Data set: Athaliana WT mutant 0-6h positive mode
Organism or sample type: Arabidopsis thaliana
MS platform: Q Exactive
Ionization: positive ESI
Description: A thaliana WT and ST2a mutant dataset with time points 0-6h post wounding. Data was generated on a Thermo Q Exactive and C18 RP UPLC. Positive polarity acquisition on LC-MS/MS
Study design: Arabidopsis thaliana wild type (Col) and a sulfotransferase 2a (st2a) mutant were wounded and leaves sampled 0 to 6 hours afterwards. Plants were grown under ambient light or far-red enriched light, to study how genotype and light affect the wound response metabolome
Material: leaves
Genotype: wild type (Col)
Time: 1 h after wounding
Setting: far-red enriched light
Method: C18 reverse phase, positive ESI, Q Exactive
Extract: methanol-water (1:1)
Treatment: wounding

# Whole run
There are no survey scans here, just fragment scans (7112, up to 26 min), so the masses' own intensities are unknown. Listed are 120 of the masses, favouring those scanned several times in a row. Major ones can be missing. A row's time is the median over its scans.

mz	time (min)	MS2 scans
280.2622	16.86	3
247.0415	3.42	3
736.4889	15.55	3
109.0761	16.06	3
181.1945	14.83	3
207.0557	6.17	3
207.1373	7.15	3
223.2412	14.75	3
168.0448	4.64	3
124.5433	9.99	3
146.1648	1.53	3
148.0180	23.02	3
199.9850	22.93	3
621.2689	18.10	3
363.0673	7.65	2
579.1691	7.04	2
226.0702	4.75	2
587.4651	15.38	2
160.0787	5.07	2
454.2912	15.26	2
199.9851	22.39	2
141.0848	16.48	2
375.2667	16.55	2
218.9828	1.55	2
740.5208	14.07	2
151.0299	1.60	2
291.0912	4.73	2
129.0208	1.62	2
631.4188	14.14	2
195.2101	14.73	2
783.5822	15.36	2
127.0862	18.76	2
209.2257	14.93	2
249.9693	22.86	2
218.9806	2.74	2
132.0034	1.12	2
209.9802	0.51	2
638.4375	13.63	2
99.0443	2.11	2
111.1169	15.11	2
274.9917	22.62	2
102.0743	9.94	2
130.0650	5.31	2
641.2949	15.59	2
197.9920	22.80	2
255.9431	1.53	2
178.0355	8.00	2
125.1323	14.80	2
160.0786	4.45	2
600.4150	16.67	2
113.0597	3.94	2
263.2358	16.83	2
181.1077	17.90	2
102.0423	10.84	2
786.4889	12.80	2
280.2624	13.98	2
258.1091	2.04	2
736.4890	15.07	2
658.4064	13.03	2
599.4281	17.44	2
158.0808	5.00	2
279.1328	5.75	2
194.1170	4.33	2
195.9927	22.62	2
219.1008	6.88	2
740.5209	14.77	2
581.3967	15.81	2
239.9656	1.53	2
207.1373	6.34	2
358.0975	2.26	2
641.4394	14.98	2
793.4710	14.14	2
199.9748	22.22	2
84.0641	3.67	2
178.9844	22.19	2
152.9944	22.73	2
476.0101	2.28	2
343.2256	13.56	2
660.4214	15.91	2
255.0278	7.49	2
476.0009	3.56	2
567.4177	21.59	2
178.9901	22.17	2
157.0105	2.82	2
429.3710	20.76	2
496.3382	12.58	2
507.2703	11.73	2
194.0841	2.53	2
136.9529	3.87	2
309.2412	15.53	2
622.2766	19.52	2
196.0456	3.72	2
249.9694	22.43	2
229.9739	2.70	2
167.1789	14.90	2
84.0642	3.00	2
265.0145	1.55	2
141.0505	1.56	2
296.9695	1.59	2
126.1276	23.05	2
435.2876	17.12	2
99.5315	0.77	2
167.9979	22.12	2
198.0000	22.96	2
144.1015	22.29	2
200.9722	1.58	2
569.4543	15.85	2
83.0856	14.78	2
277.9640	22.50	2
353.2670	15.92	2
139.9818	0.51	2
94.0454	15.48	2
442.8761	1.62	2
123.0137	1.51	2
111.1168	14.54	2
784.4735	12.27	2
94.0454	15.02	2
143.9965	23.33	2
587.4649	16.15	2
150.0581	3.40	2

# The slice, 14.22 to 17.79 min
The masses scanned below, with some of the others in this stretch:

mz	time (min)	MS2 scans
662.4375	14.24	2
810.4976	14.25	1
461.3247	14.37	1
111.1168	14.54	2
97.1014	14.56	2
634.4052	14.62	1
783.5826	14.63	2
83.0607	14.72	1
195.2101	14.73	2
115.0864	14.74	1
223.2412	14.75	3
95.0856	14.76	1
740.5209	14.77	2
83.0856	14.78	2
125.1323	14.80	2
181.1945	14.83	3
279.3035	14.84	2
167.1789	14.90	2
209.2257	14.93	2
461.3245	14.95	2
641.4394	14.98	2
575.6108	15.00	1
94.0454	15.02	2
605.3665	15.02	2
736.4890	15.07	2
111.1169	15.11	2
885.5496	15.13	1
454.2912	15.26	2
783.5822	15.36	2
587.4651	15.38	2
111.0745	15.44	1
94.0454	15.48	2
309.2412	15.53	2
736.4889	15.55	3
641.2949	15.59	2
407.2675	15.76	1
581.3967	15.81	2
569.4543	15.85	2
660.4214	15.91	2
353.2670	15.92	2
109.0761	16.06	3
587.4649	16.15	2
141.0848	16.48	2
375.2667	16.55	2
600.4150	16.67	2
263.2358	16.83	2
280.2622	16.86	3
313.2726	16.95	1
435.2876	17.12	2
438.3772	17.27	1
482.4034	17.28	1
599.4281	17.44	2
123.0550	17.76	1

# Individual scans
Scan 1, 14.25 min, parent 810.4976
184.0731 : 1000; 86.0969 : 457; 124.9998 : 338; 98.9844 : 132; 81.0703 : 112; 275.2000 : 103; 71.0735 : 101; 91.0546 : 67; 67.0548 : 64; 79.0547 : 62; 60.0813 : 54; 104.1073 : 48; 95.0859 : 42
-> By mass alone: 91.0546 C7H7+, 86.0969 C5H12N+, 81.0703 C6H9+, 79.0547 C6H7+, 67.0548 C5H7+, 60.0813 C3H10N+. Formula: undetermined. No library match.

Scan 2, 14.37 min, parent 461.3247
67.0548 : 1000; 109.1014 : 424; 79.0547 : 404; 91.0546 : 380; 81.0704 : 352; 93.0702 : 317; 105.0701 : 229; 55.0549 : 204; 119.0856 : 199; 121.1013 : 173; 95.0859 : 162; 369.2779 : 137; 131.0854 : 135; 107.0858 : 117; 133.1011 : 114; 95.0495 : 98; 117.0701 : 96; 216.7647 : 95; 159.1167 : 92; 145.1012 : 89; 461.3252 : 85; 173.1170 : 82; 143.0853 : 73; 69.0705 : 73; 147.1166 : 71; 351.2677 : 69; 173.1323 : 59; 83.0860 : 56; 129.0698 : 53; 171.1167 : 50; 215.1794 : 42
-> Ion formula probably C28H45O5+.
Fragment ions:
  55.0549 C4H7+
  67.0548 C5H7+
  69.0705 C5H9+
  79.0547 C6H7+
  81.0704 C6H9+
  83.0860 C6H11+
  91.0546 C7H7+
  93.0702 C7H9+
  95.0495 C6H7O+
  95.0859 C7H11+
  105.0701 C8H9+
  107.0858 C8H11+
  109.1014 C8H13+
  117.0701 C9H9+
  119.0856 C9H11+
  121.1013 C9H13+
  129.0698 C10H9+
  131.0854 C10H11+
  133.1011 C10H13+
  143.0853 C11H11+
  145.1012 C11H13+
  147.1166 C11H15+
  159.1167 C12H15+
  171.1167 C13H15+
  173.1170 C9H17O3+
  173.1323 C13H17+
  215.1794 C16H23+
  351.2677 C25H35O+
  461.3252 C28H45O5+ (precursor)

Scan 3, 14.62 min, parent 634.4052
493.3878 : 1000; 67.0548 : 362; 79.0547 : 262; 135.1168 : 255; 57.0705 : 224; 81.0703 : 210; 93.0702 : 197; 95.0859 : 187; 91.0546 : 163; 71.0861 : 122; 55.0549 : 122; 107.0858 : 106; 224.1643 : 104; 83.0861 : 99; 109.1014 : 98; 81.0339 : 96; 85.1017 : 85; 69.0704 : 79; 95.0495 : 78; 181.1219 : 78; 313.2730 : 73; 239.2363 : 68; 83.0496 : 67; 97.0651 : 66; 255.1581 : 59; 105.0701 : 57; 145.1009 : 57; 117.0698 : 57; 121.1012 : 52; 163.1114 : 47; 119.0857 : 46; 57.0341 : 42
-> Ion formula probably C32H61NO9P+.
Fragment ions:
  55.0549 C4H7+
  57.0341 C3H5O+
  57.0705 C4H9+
  67.0548 C5H7+
  69.0704 C5H9+
  71.0861 C5H11+
  79.0547 C6H7+
  81.0339 C5H5O+
  81.0703 C6H9+
  83.0496 C5H7O+
  83.0861 C6H11+
  85.1017 C6H13+
  91.0546 C7H7+
  93.0702 C7H9+
  95.0495 C6H7O+
  95.0859 C7H11+
  97.0651 C6H9O+
  105.0701 C8H9+
  107.0858 C8H11+
  109.1014 C8H13+
  117.0698 C9H9+
  119.0857 C9H11+
  121.1012 C9H13+
  135.1168 C10H15+
  145.1009 C11H13+
  163.1114 C11H15O+
  181.1219 C11H17O2+
  224.1643 C13H22NO2+
  313.2730 C19H37O3+
  493.3878 C30H53O5+ (C2H8NO4P lost)

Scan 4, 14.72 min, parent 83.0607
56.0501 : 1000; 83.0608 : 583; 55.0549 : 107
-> Mass differences fit HCN to 56.0501. By mass alone: 56.0501 C3H6N+, 55.0549 C4H7+. Formula: undetermined. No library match.

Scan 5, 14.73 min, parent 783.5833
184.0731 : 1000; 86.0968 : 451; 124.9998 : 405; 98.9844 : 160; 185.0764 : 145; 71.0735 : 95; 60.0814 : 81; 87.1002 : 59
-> By mass alone: 86.0968 C5H12N+, 60.0814 C3H10N+. Formula: undetermined. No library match.

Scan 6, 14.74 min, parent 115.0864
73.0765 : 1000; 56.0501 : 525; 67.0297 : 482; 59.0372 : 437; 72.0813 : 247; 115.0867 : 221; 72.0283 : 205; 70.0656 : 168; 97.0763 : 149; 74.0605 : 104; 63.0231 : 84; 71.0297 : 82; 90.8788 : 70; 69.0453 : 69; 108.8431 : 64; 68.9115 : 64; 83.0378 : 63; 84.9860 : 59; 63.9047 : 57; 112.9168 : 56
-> Ion C5H11N2O+, likely [M+H]+ of C5H10N2O; structure open. (p = 0.89).
Fragment ions:
  56.0501 C3H6N+ (C2H5NO lost)
  63.0231 C5H3+
  67.0297 C3H3N2+
  69.0453 C3H5N2+ (C2H6O lost)
  70.0656 C4H8N+ (CH3NO lost)
  72.0813 C4H10N+ (HNCO lost)
  73.0765 C3H9N2+ (C2H2O lost)
  74.0605 C3H8NO+ (C2H3N lost)
  97.0763 C5H9N2+ (H2O lost)
  115.0867 C5H11N2O+ (precursor)

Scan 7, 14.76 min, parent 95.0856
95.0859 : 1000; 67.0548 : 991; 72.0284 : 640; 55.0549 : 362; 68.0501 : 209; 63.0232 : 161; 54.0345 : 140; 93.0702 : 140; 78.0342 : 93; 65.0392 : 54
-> Ion formula probably C7H11+. May be an in-source fragment. (p = 0.90).
Fragment ions:
  55.0549 C4H7+ (C3H4 lost)
  65.0392 C5H5+ (C2H6 lost)
  67.0548 C5H7+ (C2H4 lost)
  95.0859 C7H11+ (precursor)

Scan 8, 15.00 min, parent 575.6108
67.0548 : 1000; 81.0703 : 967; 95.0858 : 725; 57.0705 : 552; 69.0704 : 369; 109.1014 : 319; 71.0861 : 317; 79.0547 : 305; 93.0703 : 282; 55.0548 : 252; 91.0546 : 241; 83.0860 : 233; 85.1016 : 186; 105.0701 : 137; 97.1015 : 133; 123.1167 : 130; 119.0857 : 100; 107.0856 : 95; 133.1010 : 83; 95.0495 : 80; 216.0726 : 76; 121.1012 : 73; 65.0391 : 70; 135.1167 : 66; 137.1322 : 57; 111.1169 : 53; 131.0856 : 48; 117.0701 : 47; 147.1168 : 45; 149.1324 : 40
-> Ion formula probably C40H79O+. (p = 0.81).
Fragment ions:
  55.0548 C4H7+
  57.0705 C4H9+
  65.0391 C5H5+
  67.0548 C5H7+
  69.0704 C5H9+
  71.0861 C5H11+
  79.0547 C6H7+
  81.0703 C6H9+
  83.0860 C6H11+
  85.1016 C6H13+
  93.0703 C7H9+
  95.0858 C7H11+
  97.1015 C7H13+
  107.0856 C8H11+
  109.1014 C8H13+
  111.1169 C8H15+
  121.1012 C9H13+
  123.1167 C9H15+
  135.1167 C10H15+
  137.1322 C10H17+
  149.1324 C11H17+

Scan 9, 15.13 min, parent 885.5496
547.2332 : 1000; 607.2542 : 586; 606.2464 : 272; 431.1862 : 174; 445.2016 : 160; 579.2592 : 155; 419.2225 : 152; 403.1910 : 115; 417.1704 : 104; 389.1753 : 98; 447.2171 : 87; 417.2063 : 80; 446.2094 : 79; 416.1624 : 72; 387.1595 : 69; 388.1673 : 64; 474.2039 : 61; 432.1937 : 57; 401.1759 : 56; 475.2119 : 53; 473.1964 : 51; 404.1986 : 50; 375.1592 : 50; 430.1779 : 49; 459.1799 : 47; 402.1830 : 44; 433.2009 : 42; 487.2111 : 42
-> [M+H]+ of C55H72N4O6; a weak lead is Pheophytin-b, C=Cc1c(C)c2cc3nc(c4c5[nH]c(cc6nc(cc1[nH]2)C(C=O)=C6CC)c(C)c5C(=O)C4C(=O)OC)C(CCC(=O)OCC=C(C)CCCC(C)CCCC(C)CCCC(C)C)C3C or something close to it. (p = 0.50).
Fragment ions:
  375.1592 C24H23O4+
  388.1673 C23H22N3O3+
  402.1830 C24H24N3O3+
  404.1986 C24H26N3O3+
  416.1624 C24H22N3O4+
  417.2063 C27H29O4+
  430.1779 C25H24N3O4+
  432.1937 C25H26N3O4+
  433.2009 C27H29O5+
  446.2094 C26H28N3O4+
  474.2039 C27H28N3O5+
  547.2332 C33H31N4O4+
  579.2592 C34H35N4O5+
  606.2464 C35H34N4O6+•
  607.2542 C35H35N4O6+

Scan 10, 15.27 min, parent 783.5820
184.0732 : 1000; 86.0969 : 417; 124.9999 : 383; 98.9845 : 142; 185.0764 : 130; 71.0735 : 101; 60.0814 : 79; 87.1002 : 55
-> By mass alone: 86.0969 C5H12N+, 60.0814 C3H10N+. Formula: undetermined. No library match.

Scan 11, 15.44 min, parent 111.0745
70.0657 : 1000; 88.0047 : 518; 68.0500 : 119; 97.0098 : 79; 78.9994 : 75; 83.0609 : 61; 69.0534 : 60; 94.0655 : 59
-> Formula: undetermined. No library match.

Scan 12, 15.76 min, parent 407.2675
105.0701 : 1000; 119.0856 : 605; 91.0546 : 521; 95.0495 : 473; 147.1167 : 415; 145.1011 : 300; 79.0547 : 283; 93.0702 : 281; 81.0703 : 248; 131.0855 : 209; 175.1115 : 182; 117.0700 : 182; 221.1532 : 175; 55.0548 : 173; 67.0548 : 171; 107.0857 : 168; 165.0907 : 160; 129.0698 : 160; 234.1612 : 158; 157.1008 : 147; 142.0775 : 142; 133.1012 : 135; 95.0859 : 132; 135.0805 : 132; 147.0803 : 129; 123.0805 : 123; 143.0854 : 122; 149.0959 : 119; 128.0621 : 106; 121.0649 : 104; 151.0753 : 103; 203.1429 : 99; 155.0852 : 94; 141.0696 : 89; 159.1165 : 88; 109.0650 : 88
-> By mass alone: 159.1165 C12H15+, 157.1008 C12H13+, 155.0852 C12H11+, 147.1167 C11H15+, 145.1011 C11H13+, 143.0854 C11H11+, 141.0696 C11H9+, 133.1012 C10H13+, 131.0855 C10H11+, 129.0698 C10H9+, 119.0856 C9H11+, 117.0700 C9H9+, 109.0650 C7H9O+, 107.0857 C8H11+, 105.0701 C8H9+, 95.0859 C7H11+, 95.0495 C6H7O+, 93.0702 C7H9+, 91.0546 C7H7+, 81.0703 C6H9+, 79.0547 C6H7+, 67.0548 C5H7+, 55.0548 C4H7+. Often a marker: 91.0546 (benzyl or tropylium); isomers are possible. Formula: undetermined. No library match.

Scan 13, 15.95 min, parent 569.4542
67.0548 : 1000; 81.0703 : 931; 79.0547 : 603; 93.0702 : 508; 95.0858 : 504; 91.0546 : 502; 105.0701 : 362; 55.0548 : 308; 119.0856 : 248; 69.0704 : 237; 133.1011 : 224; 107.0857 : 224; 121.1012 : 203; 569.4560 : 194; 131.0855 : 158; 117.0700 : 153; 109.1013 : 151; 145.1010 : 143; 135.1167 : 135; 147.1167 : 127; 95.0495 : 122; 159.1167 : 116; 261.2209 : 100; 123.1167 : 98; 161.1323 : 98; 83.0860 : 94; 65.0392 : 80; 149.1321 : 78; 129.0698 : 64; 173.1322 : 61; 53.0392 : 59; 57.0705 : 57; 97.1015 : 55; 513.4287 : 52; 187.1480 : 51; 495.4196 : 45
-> Ion formula probably C37H61O4+.
Fragment ions:
  53.0392 C4H5+
  55.0548 C4H7+
  57.0705 C4H9+
  65.0392 C5H5+
  67.0548 C5H7+
  69.0704 C5H9+
  79.0547 C6H7+
  81.0703 C6H9+
  83.0860 C6H11+
  91.0546 C7H7+
  93.0702 C7H9+
  95.0495 C6H7O+
  95.0858 C7H11+
  97.1015 C7H13+
  105.0701 C8H9+
  107.0857 C8H11+
  109.1013 C8H13+
  117.0700 C9H9+
  119.0856 C9H11+
  121.1012 C9H13+
  123.1167 C9H15+
  129.0698 C10H9+
  131.0855 C10H11+
  133.1011 C10H13+
  135.1167 C10H15+
  145.1010 C11H13+
  147.1167 C11H15+
  149.1321 C11H17+
  159.1167 C12H15+
  161.1323 C12H17+
  173.1322 C13H17+
  187.1480 C14H19+
  261.2209 C18H29O+
  495.4196 C34H55O2+ (C3H6O2 lost)
  569.4560 C37H61O4+ (precursor)

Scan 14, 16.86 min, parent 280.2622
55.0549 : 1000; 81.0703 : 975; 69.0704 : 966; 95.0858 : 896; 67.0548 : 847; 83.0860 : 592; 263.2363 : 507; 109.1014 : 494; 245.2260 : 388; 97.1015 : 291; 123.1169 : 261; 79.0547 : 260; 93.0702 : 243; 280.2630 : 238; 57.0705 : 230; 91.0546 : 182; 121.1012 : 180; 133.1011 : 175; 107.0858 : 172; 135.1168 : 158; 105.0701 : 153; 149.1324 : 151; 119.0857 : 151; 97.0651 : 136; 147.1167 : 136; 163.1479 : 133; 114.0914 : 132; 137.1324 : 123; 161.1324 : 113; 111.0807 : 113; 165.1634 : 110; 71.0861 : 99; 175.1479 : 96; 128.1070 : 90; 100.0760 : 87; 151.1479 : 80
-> A weak lead: FA 18:2 amide, C18H33NO, [M+H]+. (p = 0.66).
Fragment ions:
  55.0549 C4H7+
  57.0705 C4H9+
  67.0548 C5H7+
  69.0704 C5H9+
  71.0861 C5H11+
  79.0547 C6H7+
  81.0703 C6H9+ (C12H25NO lost)
  83.0860 C6H11+ (C12H23NO lost)
  91.0546 C7H7+
  93.0702 C7H9+ (C11H25NO lost)
  95.0858 C7H11+ (C11H23NO lost)
  97.0651 C6H9O+ (C12H25N lost)
  97.1015 C7H13+ (C11H21NO lost)
  100.0760 C5H10NO+ (C13H24 lost)
  105.0701 C8H9+
  107.0858 C8H11+ (C10H23NO lost)
  109.1014 C8H13+ (C10H21NO lost)
  111.0807 C7H11O+ (C11H23N lost)
  114.0914 C6H12NO+ (C12H22 lost)
  119.0857 C9H11+
  121.1012 C9H13+ (C9H21NO lost)
  123.1169 C9H15+ (C9H19NO lost)
  128.1070 C7H14NO+ (C11H20 lost)
  133.1011 C10H13+
  135.1168 C10H15+ (C8H19NO lost)
  137.1324 C10H17+ (C8H17NO lost)
  147.1167 C11H15+
  149.1324 C11H17+ (C7H17NO lost)
  151.1479 C11H19+ (C7H15NO lost)
  163.1479 C12H19+ (C6H15NO lost)
  165.1634 C12H21+ (C6H13NO lost)
  245.2260 C18H29+ (H2O + NH3 lost)
  263.2363 C18H31O+ (NH3 lost)
  280.2630 C18H34NO+ (precursor)

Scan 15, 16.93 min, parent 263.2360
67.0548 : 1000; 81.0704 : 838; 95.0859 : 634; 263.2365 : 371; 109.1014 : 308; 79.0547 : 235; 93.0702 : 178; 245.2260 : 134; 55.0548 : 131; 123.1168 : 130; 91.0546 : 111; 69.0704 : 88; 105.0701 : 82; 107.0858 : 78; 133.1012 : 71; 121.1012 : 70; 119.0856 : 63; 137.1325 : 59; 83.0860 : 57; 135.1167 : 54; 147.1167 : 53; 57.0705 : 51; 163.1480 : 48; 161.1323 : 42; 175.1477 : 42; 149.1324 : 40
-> Elutes with scan 14, and together they fit one molecule, C18H33NO, as [M+H]+ there and [M+H-NH3]+ here. The ion is then C18H31O+.
Fragment ions:
  55.0548 C4H7+
  57.0705 C4H9+
  67.0548 C5H7+ (C13H24O lost)
  69.0704 C5H9+ (C13H22O lost)
  79.0547 C6H7+ (C12H24O lost)
  81.0704 C6H9+ (C12H22O lost)
  83.0860 C6H11+ (C12H20O lost)
  91.0546 C7H7+ (C11H24O lost)
  93.0702 C7H9+ (C11H22O lost)
  95.0859 C7H11+ (C11H20O lost)
  105.0701 C8H9+ (C10H22O lost)
  107.0858 C8H11+ (C10H20O lost)
  109.1014 C8H13+ (C10H18O lost)
  119.0856 C9H11+ (C9H20O lost)
  121.1012 C9H13+ (C9H18O lost)
  123.1168 C9H15+ (C9H16O lost)
  133.1012 C10H13+ (C8H18O lost)
  135.1167 C10H15+ (C8H16O lost)
  137.1325 C10H17+ (C8H14O lost)
  147.1167 C11H15+ (C7H16O lost)
  149.1324 C11H17+ (C7H14O lost)
  161.1323 C12H17+ (C6H14O lost)
  163.1480 C12H19+ (C6H12O lost)
  175.1477 C13H19+ (C5H12O lost)
  245.2260 C18H29+ (H2O lost)
  263.2365 C18H31O+ (precursor)

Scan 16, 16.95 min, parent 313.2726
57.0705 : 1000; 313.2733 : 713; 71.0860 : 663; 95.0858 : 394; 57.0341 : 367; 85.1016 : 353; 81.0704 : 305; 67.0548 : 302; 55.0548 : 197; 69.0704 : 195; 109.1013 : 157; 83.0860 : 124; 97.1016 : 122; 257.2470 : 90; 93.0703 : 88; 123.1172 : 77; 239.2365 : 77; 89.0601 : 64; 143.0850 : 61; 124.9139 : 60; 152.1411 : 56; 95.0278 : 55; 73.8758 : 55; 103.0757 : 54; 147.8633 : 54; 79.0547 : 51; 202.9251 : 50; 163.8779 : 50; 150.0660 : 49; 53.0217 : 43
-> A weak lead: MG 16:0, C19H38O4, [M+H-H2O]+. (p = 0.66).
Fragment ions:
  55.0548 C4H7+
  57.0341 C3H5O+
  57.0705 C4H9+
  67.0548 C5H7+
  69.0704 C5H9+
  71.0860 C5H11+
  79.0547 C6H7+
  81.0704 C6H9+
  83.0860 C6H11+
  85.1016 C6H13+
  93.0703 C7H9+
  95.0858 C7H11+
  97.1016 C7H13+
  103.0757 C5H11O2+
  109.1013 C8H13+
  123.1172 C9H15+ (C10H22O3 lost)
  239.2365 C16H31O+ (C3H6O2 lost)
  257.2470 C16H33O2+ (C3H4O lost)
  313.2733 C19H37O3+ (precursor)

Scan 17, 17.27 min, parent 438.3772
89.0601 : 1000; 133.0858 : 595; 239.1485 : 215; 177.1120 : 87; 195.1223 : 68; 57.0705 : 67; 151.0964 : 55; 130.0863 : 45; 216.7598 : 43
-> Ion C23H52NO6+, likely [M+NH4]+ of C23H48O6; structure open. (p = 0.88).
Ranked candidates for C23H48O6 [M+NH4]+:
  2-[2-[2-[2-(2-tridecoxyethoxy)ethoxy]ethoxy]ethoxy]ethanol, CCCCCCCCCCCCCOCCOCCOCCOCCOCCO 20%
  CCCCCCCCCCCC(C)OCCOCCOCCOCCOCCO (in silico) 11%
  none of these 69%
Fragment ions:
  57.0705 C4H9+
  151.0964 C6H15O4+
  195.1223 C8H19O5+
  239.1485 C10H23O6+ (C13H29N lost)

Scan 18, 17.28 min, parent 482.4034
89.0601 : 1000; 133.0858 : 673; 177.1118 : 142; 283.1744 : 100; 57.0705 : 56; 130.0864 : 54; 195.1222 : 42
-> Ion C25H56NO7+, likely [M+NH4]+ of C25H52O7; structure open. (p = 0.88). Class: Organooxygen compounds.
Ranked candidates for C25H52O7 [M+NH4]+:
  CCCCCCCCCCCCCOCCOCCOCCOCCOCCOCCO 24%
  CCCCCCCCCCCC(C)OCCOCCOCCOCCOCCOCCO (in silico) 8%
  none of these 68%
Fragment ions:
  57.0705 C4H9+
  195.1222 C8H19O5+

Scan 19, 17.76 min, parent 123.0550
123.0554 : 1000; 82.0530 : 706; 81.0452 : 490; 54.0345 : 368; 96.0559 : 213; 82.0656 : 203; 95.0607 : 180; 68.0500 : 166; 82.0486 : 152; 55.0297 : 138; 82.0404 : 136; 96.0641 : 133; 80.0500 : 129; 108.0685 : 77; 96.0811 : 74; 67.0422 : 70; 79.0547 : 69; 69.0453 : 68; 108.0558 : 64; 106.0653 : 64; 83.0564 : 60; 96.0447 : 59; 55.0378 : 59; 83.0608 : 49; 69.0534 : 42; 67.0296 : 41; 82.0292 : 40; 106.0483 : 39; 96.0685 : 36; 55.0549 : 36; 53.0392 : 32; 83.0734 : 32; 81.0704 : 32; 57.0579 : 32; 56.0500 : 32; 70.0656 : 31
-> Ion C6H7N2O+, likely [M+H]+ of C6H6N2O; structure open. (p = 0.75).
Fragment ions:
  53.0392 C4H5+ (C2H2N2O lost)
  54.0345 C3H4N+ (C3H3NO lost)
  55.0297 C2H3N2+ (C4H4O lost)
  55.0549 C4H7+ (C2N2O lost)
  56.0500 C3H6N+ (C3HNO lost)
  67.0296 C3H3N2+ (C3H4O lost)
  68.0500 C4H6N+ (C2HNO lost)
  69.0453 C3H5N2+ (C3H2O lost)
  80.0500 C5H6N+ (HNCO lost)
  81.0452 C4H5N2+ (C2H2O lost)
  82.0292 C4H4NO+ (C2H3N lost)
  95.0607 C5H7N2+ (CO lost)
  96.0447 C5H6NO+ (HCN lost)
  123.0554 C6H7N2O+ (precursor)

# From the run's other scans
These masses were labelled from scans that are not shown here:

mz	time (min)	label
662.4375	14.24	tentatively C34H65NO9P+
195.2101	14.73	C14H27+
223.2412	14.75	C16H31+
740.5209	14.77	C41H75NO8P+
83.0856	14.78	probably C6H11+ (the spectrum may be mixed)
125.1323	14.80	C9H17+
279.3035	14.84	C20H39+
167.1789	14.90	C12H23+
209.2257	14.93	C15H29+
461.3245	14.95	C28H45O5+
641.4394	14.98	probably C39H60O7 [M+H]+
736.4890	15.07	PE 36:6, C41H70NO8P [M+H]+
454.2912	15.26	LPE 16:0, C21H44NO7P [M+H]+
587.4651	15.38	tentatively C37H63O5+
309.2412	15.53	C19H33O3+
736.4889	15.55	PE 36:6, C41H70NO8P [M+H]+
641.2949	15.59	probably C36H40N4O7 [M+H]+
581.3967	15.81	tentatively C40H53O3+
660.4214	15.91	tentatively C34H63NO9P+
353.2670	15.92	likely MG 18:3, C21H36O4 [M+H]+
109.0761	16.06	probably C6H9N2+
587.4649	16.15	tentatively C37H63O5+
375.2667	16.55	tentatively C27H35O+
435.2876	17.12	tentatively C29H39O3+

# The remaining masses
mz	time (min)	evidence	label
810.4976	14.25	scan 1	unknown
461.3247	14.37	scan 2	tentatively C28H45O5+
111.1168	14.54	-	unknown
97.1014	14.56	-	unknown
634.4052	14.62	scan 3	tentatively C32H61NO9P+
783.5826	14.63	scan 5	unknown
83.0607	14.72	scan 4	unknown
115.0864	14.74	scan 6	probably C5H10N2O [M+H]+
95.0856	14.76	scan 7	tentatively C7H11+
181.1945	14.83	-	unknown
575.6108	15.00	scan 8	tentatively C40H79O+
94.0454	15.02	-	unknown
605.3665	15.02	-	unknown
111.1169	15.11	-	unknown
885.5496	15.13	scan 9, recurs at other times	tentatively Pheophytin-b or an isomer, C55H72N4O6 [M+H]+ (perhaps background, or a peak's tail)
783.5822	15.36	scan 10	unknown
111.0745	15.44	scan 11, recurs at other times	unknown (perhaps background, or a peak's tail)
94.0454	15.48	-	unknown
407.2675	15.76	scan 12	unknown
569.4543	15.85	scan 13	tentatively C37H61O4+
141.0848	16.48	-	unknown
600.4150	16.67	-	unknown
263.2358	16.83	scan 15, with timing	probably [M+H-NH3]+ of the molecule that gives 280.2622 (tentatively FA 18:2 amide)
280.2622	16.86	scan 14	tentatively FA 18:2 amide, C18H33NO [M+H]+
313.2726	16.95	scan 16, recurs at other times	tentatively MG 16:0, C19H38O4 [M+H-H2O]+ (perhaps background, or a peak's tail)
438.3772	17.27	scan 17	probably C23H48O6 [M+NH4]+
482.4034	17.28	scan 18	probably C25H52O7 [M+NH4]+
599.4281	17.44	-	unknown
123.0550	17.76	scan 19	probably C6H6N2O [M+H]+

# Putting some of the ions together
- At 16.86 min, 2 masses probably come from one molecule, tentatively FA 18:2 amide (C18H33NO): 280.2622 [M+H]+ and 263.2358 [M+H-NH3]+.